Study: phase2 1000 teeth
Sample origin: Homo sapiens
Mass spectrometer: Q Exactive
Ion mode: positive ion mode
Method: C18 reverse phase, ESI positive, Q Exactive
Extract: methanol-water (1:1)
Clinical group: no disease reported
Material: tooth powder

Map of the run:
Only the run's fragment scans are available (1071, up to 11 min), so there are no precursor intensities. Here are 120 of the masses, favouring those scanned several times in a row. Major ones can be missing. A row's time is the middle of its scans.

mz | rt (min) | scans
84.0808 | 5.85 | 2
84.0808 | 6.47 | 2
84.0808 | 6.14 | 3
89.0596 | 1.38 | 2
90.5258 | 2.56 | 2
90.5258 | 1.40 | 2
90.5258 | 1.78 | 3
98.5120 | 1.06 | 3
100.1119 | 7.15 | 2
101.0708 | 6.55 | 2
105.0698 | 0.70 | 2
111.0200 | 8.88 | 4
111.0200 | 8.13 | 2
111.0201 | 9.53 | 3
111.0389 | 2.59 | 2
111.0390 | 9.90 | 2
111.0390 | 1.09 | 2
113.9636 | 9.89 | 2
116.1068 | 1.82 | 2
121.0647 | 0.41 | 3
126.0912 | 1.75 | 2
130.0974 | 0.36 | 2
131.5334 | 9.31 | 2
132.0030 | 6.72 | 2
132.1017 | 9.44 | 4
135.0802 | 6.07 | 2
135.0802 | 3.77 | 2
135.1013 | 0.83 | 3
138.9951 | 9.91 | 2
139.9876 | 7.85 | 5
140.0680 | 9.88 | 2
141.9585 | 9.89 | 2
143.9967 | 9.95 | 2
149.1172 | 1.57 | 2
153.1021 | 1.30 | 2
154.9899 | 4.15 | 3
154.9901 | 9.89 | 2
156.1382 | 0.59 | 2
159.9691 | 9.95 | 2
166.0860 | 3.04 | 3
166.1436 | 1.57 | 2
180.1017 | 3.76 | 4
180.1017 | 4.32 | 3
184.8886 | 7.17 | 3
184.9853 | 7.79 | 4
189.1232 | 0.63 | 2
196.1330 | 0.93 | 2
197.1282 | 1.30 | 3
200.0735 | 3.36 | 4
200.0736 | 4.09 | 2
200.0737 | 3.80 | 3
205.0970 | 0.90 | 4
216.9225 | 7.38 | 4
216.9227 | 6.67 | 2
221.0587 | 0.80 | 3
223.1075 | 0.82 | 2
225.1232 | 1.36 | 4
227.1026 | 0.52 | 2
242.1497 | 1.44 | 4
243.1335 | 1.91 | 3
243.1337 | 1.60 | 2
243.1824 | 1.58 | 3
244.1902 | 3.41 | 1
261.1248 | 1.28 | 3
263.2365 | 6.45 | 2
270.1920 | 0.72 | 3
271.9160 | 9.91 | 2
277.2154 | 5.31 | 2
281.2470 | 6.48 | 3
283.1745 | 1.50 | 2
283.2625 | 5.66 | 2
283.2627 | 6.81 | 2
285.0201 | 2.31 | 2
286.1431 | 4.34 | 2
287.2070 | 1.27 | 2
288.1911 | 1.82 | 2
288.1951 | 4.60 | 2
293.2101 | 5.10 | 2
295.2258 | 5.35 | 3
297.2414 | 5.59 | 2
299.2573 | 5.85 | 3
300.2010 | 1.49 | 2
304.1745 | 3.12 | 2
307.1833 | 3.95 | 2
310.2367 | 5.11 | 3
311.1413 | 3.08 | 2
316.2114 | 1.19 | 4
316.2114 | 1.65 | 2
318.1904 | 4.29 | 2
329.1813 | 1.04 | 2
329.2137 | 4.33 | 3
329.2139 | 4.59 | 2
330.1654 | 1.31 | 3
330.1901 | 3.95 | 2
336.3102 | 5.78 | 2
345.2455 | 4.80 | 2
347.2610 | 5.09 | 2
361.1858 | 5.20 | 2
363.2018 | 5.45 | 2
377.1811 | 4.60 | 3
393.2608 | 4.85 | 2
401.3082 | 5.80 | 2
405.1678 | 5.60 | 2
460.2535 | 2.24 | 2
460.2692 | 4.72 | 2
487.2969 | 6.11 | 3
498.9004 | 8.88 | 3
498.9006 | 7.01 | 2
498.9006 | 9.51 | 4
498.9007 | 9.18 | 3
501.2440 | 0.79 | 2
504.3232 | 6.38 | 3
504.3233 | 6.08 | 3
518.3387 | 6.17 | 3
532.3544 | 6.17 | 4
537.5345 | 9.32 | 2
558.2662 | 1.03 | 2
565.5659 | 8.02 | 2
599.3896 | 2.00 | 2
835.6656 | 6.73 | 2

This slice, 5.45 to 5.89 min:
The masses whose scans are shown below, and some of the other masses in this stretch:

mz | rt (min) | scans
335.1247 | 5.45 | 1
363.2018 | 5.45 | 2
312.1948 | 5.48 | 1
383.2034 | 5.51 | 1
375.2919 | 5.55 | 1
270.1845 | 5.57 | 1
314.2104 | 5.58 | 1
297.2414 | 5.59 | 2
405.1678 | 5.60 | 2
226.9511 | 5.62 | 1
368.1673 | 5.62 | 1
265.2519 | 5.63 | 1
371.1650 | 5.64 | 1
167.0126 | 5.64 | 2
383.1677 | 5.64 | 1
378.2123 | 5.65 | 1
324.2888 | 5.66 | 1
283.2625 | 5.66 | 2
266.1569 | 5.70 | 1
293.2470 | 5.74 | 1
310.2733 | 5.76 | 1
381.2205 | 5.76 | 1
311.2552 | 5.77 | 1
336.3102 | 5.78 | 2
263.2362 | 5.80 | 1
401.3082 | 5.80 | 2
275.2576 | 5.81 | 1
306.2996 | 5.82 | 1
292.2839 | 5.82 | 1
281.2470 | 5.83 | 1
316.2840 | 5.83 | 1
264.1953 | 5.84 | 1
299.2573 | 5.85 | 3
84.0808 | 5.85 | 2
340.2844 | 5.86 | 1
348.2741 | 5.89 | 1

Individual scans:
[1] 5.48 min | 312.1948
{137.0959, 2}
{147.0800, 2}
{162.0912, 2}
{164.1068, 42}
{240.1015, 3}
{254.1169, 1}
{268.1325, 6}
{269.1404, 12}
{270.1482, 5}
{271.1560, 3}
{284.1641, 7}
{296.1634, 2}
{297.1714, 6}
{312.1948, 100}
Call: [M+H]+ of C20H25NO2; a weak lead is CC1=CC(=O)C(C(C)C)=CC1=Nc1cc(C(C)C)c(O)cc1C or something close to it. Confidence 0.51.
Peak formulas, by exact mass: 312.1948 precursor; 297.1714 C19H23NO2+•; 296.1634 C19H22NO2+; 284.1641 C18H22NO2+; 270.1482 C17H20NO2+; 269.1404 C17H19NO2+•; 268.1325 C17H18NO2+; 240.1015 C15H14NO2+; 164.1068 C10H14NO+; 162.0912 C10H12NO+; 137.0959 C9H13O+
Structure candidates for C20H25NO2 [M+H]+, most likely first: CC1=CC(=O)C(C(C)C)=CC1=Nc1cc(C(C)C)c(O)cc1C, p=41%; something else, p=59%

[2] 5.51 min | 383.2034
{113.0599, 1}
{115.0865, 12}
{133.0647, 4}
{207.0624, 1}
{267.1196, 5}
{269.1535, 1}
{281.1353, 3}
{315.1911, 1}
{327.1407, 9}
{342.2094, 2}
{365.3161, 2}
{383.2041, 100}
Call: Composition C18H32NaO7+; not identified further. Confidence 0.97. Class: Carboxylic acids and derivatives. Another ion of the same compound would help confirm this.
Peak formulas, by exact mass: 383.2041 precursor; 327.1407 C14H24NaO7+; 281.1353 C13H22NaO5+; 267.1196 C12H20NaO5+; 207.0624 C9H12NaO4+; 133.0647 C9H9O+; 113.0599 C6H9O2+

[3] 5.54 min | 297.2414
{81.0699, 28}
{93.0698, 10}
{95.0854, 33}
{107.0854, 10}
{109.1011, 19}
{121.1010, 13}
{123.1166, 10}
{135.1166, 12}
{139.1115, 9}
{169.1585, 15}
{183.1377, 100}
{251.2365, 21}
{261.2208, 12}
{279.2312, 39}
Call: Formula only (level 4): C18H32O3, [M+H]+.
Peak formulas, by exact mass: 279.2312 C18H31O2+; 261.2208 C18H29O+; 251.2365 C17H31O+; 183.1377 C11H19O2+; 169.1585 C11H21O+; 139.1115 C9H15O+; 135.1166 C10H15+; 123.1166 C9H15+; 121.1010 C9H13+; 109.1011 C8H13+; 107.0854 C8H11+; 95.0854 C7H11+; 93.0698 C7H9+; 81.0699 C6H9+

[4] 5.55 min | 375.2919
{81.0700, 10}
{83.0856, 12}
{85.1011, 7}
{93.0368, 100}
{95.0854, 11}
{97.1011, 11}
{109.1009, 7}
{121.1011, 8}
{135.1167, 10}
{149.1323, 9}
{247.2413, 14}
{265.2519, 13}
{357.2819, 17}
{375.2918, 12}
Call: Ion C21H43O3S+; neutral C21H42O3S, RDBE 1; structure open.
Peak formulas, by exact mass: 375.2918 precursor; 357.2819 C21H41O2S+; 265.2519 C18H33O+; 247.2413 C18H31+; 149.1323 C11H17+; 135.1167 C10H15+; 121.1011 C9H13+; 109.1009 C8H13+; 97.1011 C7H13+; 95.0854 C7H11+; 93.0368 C3H9OS+; 85.1011 C6H13+; 83.0856 C6H11+; 81.0700 C6H9+

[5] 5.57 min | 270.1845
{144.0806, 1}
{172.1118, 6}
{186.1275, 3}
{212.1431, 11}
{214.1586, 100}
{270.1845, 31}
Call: Likely formula C18H23NO ([M+H]+, ion C18H24NO+). Confidence 0.88. Class: Indoles and derivatives.
Peak formulas, by exact mass: 270.1845 precursor; 214.1586 C15H20N+; 212.1431 C15H18N+; 172.1118 C12H14N+

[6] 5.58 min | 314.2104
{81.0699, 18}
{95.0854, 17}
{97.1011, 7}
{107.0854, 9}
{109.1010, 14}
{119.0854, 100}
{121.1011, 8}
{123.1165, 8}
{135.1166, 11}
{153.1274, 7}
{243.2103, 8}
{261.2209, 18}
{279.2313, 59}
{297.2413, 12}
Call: Composition C20H28NO2+; not identified further. A better scan would help confirm this. Confidence 0.96.
Peak formulas, by exact mass: 243.2103 C18H27+; 153.1274 C10H17O+; 135.1166 C10H15+; 123.1165 C9H15+; 121.1011 C9H13+; 119.0854 C9H11+; 109.1010 C8H13+; 107.0854 C8H11+; 97.1011 C7H13+; 95.0854 C7H11+; 81.0699 C6H9+

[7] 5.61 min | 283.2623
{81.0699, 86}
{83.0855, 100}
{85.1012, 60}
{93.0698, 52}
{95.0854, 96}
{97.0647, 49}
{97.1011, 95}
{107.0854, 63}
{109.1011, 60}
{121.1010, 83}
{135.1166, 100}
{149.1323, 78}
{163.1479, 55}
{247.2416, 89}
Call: Composition C18H35O2+; not identified further. Confidence 1.00.
Peak formulas, by exact mass: 247.2416 C18H31+; 149.1323 C11H17+; 135.1166 C10H15+; 121.1010 C9H13+; 109.1011 C8H13+; 107.0854 C8H11+; 97.1011 C7H13+; 97.0647 C6H9O+; 95.0854 C7H11+; 93.0698 C7H9+; 85.1012 C6H13+; 83.0855 C6H11+; 81.0699 C6H9+

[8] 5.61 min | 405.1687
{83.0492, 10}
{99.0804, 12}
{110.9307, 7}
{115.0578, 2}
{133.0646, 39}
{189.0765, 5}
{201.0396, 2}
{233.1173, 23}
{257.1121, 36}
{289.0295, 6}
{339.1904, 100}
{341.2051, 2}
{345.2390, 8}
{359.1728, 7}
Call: Low-mass fragments fit 99.0804 C6H11O+, 83.0492 C5H7O+. Ranked ion formulas (unconfirmed): C17H29N2O7S+, score 0.14. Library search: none.

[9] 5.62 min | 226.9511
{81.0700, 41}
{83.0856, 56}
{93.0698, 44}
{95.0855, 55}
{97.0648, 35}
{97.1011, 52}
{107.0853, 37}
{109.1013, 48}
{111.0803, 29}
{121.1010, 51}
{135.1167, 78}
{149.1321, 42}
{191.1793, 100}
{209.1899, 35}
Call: Reads as salt cluster ion. A better scan would help confirm this. Confidence 0.92.

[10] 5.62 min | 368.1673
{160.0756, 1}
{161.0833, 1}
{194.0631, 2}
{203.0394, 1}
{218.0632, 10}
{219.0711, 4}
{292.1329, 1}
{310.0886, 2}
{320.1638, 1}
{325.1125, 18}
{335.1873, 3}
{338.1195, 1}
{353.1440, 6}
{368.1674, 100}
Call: Likely formula C22H25NO2S ([M+H]+, ion C22H26NO2S+). Confidence 0.81.
Peak formulas, by exact mass: 368.1674 precursor; 353.1440 C21H23NO2S+•; 338.1195 C20H20NO2S+; 335.1873 C22H25NO2+•; 325.1125 C19H19NO2S+•; 320.1638 C21H22NO2+; 310.0886 C18H16NO2S+; 292.1329 C19H18NO2+; 219.0711 C12H13NOS+•; 218.0632 C12H12NOS+; 194.0631 C10H12NOS+; 160.0756 C10H10NO+

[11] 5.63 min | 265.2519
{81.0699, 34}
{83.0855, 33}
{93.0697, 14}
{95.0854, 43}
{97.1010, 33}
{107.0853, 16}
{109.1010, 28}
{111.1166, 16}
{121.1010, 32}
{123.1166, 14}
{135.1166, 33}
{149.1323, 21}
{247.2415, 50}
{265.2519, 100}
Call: Composition C18H33O+; not identified further. Confidence 1.00.
Peak formulas, by exact mass: 265.2519 precursor; 247.2415 C18H31+; 149.1323 C11H17+; 135.1166 C10H15+; 123.1166 C9H15+; 121.1010 C9H13+; 111.1166 C8H15+; 109.1010 C8H13+; 107.0853 C8H11+; 97.1010 C7H13+; 95.0854 C7H11+; 93.0697 C7H9+; 83.0855 C6H11+; 81.0699 C6H9+

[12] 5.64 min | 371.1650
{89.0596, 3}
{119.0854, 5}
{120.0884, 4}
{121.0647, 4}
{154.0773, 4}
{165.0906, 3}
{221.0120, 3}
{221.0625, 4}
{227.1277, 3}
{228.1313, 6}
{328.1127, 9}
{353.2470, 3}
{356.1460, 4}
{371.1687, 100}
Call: Low-mass fragments fit 121.0647 C8H9O+, 119.0854 C9H11+, 89.0596 C4H9O2+. No formula scored well. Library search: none.

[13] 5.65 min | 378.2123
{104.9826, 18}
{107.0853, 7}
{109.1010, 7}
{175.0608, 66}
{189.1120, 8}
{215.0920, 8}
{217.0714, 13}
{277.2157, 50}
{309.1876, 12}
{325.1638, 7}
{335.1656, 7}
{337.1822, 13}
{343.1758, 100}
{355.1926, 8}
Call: Tentative composition C17H32NO8+. This spectrum alone may not be enough to confirm it. Confidence 0.50.
Peak formulas, by exact mass: 343.1758 C17H27O7+; 325.1638 C17H25O6+; 217.0714 C9H13O6+; 215.0920 C10H15O5+; 189.1120 C9H17O4+; 175.0608 C7H11O5+; 109.1010 C8H13+; 107.0853 C8H11+; 104.9826 C2HO5+

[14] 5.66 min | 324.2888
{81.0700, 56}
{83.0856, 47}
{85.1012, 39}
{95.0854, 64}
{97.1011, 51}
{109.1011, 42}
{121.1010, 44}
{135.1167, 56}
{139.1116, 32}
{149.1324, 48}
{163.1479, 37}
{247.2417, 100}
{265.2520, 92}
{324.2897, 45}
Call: Composition C20H38NO2+; not identified further. Confidence 0.98.
Peak formulas, by exact mass: 324.2897 precursor; 265.2520 C18H33O+; 247.2417 C18H31+; 163.1479 C12H19+; 149.1324 C11H17+; 139.1116 C9H15O+; 135.1167 C10H15+; 121.1010 C9H13+; 109.1011 C8H13+; 97.1011 C7H13+; 95.0854 C7H11+; 85.1012 C6H13+; 83.0856 C6H11+; 81.0700 C6H9+

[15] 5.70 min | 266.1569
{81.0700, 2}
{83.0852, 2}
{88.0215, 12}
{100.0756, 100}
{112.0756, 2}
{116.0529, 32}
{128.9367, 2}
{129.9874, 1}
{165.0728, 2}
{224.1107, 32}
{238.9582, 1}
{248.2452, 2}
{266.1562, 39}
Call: Likely formula C15H23NOS ([M+H]+, ion C15H24NOS+). Confidence 0.74.
Peak formulas, by exact mass: 266.1562 precursor; 224.1107 C12H18NOS+; 116.0529 C5H10NS+; 100.0756 C5H10NO+; 88.0215 C3H6NS+

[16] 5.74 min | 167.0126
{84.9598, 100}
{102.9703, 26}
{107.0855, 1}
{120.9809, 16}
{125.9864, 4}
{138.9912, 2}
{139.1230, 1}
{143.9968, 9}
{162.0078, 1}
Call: Reads as inorganic or metal-containing ion. Confidence 0.80.

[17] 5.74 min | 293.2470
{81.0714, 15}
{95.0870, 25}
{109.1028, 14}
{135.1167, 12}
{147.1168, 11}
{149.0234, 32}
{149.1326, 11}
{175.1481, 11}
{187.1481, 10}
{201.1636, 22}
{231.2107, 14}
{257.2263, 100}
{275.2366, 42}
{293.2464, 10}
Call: Composition C19H33O2+; not identified further. Another ion of the same compound would help confirm this. Confidence 0.96.
Peak formulas, by exact mass: 293.2464 precursor; 275.2366 C19H31O+; 257.2263 C19H29+; 231.2107 C17H27+; 175.1481 C13H19+; 149.1326 C11H17+; 147.1168 C11H15+; 135.1167 C10H15+

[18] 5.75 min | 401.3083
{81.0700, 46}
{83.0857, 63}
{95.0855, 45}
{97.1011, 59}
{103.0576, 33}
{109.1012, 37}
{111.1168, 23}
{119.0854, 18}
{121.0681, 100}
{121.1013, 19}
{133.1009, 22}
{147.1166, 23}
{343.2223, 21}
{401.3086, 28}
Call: Tentative composition C22H42NO5+. The selected precursor is its M+1 isotope peak. Confidence 0.79.

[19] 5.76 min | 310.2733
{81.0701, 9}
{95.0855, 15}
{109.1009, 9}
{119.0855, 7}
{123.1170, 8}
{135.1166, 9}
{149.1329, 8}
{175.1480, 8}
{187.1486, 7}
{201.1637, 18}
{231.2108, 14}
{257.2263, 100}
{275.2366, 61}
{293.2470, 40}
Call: Composition C19H36NO2+; not identified further. Confidence 1.00.
Peak formulas, by exact mass: 293.2470 C19H33O2+; 275.2366 C19H31O+; 257.2263 C19H29+; 231.2108 C17H27+; 149.1329 C11H17+; 135.1166 C10H15+; 123.1170 C9H15+; 119.0855 C9H11+; 109.1009 C8H13+; 95.0855 C7H11+; 81.0701 C6H9+

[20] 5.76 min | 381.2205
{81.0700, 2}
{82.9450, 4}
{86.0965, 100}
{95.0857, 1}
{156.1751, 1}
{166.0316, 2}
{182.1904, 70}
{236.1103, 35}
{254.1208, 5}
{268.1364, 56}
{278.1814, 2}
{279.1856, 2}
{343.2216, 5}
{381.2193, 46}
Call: Ranked ion formulas (unconfirmed): C20H33N2O3S+, score 0.75. If right, neutral C20H32N2O3S, [M+H]+. Under C20H33N2O3S+: fragment formulas: 268.1364 C14H22NO2S+, 254.1208 C13H20NO2S+, 236.1103 C13H18NOS+, 182.1904 C12H24N+, 86.0965 C5H12N+. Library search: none.

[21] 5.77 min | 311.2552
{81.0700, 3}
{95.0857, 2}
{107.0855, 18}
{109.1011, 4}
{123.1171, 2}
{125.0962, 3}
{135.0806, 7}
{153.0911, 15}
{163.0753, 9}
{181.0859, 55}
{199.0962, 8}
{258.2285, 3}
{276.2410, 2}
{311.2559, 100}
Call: Composition C17H36NaO3+; not identified further. Another ion of the same compound would help confirm this.

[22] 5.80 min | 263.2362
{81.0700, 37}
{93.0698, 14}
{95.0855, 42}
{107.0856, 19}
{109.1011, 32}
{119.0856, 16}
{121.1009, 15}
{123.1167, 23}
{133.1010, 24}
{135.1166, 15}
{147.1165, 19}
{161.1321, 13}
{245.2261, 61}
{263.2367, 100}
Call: Composition C18H31O+; not identified further. Confidence 1.00. Class: Fatty Acyls.
Peak formulas, by exact mass: 263.2367 precursor; 245.2261 C18H29+; 161.1321 C12H17+; 147.1165 C11H15+; 135.1166 C10H15+; 133.1010 C10H13+; 123.1167 C9H15+; 121.1009 C9H13+; 119.0856 C9H11+; 109.1011 C8H13+; 107.0856 C8H11+; 95.0855 C7H11+; 93.0698 C7H9+; 81.0700 C6H9+

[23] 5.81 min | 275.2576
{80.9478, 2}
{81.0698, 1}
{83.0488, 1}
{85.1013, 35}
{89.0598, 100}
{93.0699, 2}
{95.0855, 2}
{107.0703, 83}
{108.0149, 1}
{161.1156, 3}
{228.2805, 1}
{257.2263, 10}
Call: [M+H]+ of C16H34O3; probably 2-(2-dodecoxyethoxy)ethanol, CCCCCCCCCCCCOCCOCCO or a near isomer. Confidence 0.75.
Peak formulas, by exact mass: 107.0703 C4H11O3+; 85.1013 C6H13+

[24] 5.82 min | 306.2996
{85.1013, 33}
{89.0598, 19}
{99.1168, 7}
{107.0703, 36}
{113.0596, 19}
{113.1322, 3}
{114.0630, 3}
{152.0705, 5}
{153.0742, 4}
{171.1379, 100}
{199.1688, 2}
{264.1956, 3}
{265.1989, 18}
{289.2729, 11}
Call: Composition C17H40NO3+; not identified further. A better scan would help confirm this. Much of the strong signal is not assigned to this ion.

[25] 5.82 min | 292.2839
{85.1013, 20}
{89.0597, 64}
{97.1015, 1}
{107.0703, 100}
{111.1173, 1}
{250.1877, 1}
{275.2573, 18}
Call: Comes out with scan 23, and together they fit one molecule, C16H34O3, as [M+H]+ there and [M+NH4]+ here. [M+NH4]+ of C16H34O3; a weak lead is 2-(2-dodecoxyethoxy)ethanol, CCCCCCCCCCCCOCCOCCO or something close to it. Confidence 0.54. Class: Organooxygen compounds.
Peak formulas, by exact mass: 275.2573 C16H35O3+; 107.0703 C4H11O3+; 85.1013 C6H13+

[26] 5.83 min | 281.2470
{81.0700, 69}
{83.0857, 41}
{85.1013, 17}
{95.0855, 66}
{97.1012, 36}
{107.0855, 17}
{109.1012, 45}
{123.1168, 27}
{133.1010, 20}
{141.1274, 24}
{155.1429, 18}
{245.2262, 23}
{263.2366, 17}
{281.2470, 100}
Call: Composition C18H33O2+; not identified further. Confidence 1.00.
Peak formulas, by exact mass: 281.2470 precursor; 263.2366 C18H31O+; 245.2262 C18H29+; 155.1429 C10H19O+; 141.1274 C9H17O+; 133.1010 C10H13+; 123.1168 C9H15+; 109.1012 C8H13+; 107.0855 C8H11+; 97.1012 C7H13+; 95.0855 C7H11+; 85.1013 C6H13+; 83.0857 C6H11+; 81.0700 C6H9+

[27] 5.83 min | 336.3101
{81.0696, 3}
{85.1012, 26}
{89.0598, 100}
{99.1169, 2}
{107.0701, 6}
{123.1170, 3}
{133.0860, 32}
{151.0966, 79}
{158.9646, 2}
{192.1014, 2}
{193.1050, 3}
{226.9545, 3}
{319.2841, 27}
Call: [M+NH4]+ of C18H38O4; probably Triethylene Glycol Monododecyl Ether, CCCCCCCCCCCCOCCOCCOCCO or a near isomer. Confidence 0.72.
Peak formulas, by exact mass: 319.2841 C18H39O4+; 151.0966 C6H15O4+; 107.0701 C4H11O3+; 85.1012 C6H13+

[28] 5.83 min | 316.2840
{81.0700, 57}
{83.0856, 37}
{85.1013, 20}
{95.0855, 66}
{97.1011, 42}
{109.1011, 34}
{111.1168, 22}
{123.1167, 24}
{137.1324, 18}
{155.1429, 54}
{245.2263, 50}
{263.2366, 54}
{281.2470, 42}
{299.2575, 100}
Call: Composition C18H38NO3+; not identified further. Confidence 1.00. Class: Fatty Acyls.
Peak formulas, by exact mass: 299.2575 C18H35O3+; 281.2470 C18H33O2+; 263.2366 C18H31O+; 245.2263 C18H29+; 155.1429 C10H19O+; 137.1324 C10H17+; 123.1167 C9H15+; 111.1168 C8H15+; 109.1011 C8H13+; 97.1011 C7H13+; 95.0855 C7H11+; 85.1013 C6H13+; 83.0856 C6H11+; 81.0700 C6H9+

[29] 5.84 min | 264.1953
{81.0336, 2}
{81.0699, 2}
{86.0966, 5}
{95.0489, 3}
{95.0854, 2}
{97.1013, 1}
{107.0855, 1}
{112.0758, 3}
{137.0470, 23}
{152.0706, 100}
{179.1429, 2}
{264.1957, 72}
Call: Tentative composition C16H26NO2+. Confidence 0.67.
Peak formulas, by exact mass: 264.1957 precursor; 152.0706 C8H10NO2+; 137.0470 C7H7NO2+•; 86.0966 C5H12N+

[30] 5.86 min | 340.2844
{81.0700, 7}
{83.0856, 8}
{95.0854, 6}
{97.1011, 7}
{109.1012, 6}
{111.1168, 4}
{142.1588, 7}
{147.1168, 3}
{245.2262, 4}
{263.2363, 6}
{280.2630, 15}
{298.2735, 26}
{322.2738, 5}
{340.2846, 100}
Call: Composition C20H38NO3+; not identified further. Confidence 1.00.
Peak formulas, by exact mass: 340.2846 precursor; 322.2738 C20H36NO2+; 298.2735 C18H36NO2+; 280.2630 C18H34NO+; 263.2363 C18H31O+; 245.2262 C18H29+; 147.1168 C11H15+; 142.1588 C9H20N+; 111.1168 C8H15+; 109.1012 C8H13+; 97.1011 C7H13+; 95.0854 C7H11+; 83.0856 C6H11+; 81.0700 C6H9+

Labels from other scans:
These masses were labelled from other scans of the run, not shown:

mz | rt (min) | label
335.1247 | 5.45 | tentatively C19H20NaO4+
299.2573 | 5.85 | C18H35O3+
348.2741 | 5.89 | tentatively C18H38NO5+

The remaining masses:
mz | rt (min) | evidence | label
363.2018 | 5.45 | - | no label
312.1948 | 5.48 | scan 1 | tentatively CC1=CC(=O)C(C(C)C)=CC1=Nc1cc(C(C)C)c(O)cc1C or an isomer, C20H25NO2 [M+H]+
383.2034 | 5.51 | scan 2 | probably C18H32NaO7+
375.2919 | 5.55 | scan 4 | C21H43O3S+
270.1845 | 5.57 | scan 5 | probably C18H23NO [M+H]+
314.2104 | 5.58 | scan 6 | probably C20H28NO2+
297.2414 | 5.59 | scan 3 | probably C18H32O3 [M+H]+
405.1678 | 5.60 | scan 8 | no label
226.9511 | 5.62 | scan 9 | probably a salt cluster ion
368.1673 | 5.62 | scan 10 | probably C22H25NO2S [M+H]+
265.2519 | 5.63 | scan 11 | C18H33O+
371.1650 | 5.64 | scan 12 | no label
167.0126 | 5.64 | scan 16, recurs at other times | probably an inorganic or metal-containing ion (perhaps background, or a peak's tail)
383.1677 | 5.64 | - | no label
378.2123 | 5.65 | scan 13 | tentatively C17H32NO8+
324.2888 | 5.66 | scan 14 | C20H38NO2+
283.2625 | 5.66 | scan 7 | C18H35O2+
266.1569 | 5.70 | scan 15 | probably C15H23NOS [M+H]+
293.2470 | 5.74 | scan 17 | probably C19H33O2+
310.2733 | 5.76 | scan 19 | C19H36NO2+
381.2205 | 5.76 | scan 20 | no label
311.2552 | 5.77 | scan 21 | probably C17H36NaO3+
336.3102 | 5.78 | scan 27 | likely Triethylene Glycol Monododecyl Ether or an isomer, C18H38O4 [M+NH4]+, usually a lab contaminant
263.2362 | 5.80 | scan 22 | C18H31O+
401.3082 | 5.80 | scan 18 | perhaps an isotope peak of C22H42NO5+
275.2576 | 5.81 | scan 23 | likely 2-(2-dodecoxyethoxy)ethanol or an isomer, C16H34O3 [M+H]+, usually a lab contaminant
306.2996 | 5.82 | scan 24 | probably C17H40NO3+ (the spectrum may be mixed)
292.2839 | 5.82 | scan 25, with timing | probably [M+NH4]+ of the molecule that gives 275.2576 (likely 2-(2-dodecoxyethoxy)ethanol or an isomer), usually a lab contaminant
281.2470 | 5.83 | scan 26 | C18H33O2+
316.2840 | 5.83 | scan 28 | C18H38NO3+
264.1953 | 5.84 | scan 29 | tentatively C16H26NO2+
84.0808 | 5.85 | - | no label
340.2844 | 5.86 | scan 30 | C20H38NO3+

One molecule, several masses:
- At 5.81 min, 2 masses probably come from one molecule, likely 2-(2-dodecoxyethoxy)ethanol or an isomer (C16H34O3), usually a lab contaminant: 275.2576 [M+H]+ and 292.2839 [M+NH4]+.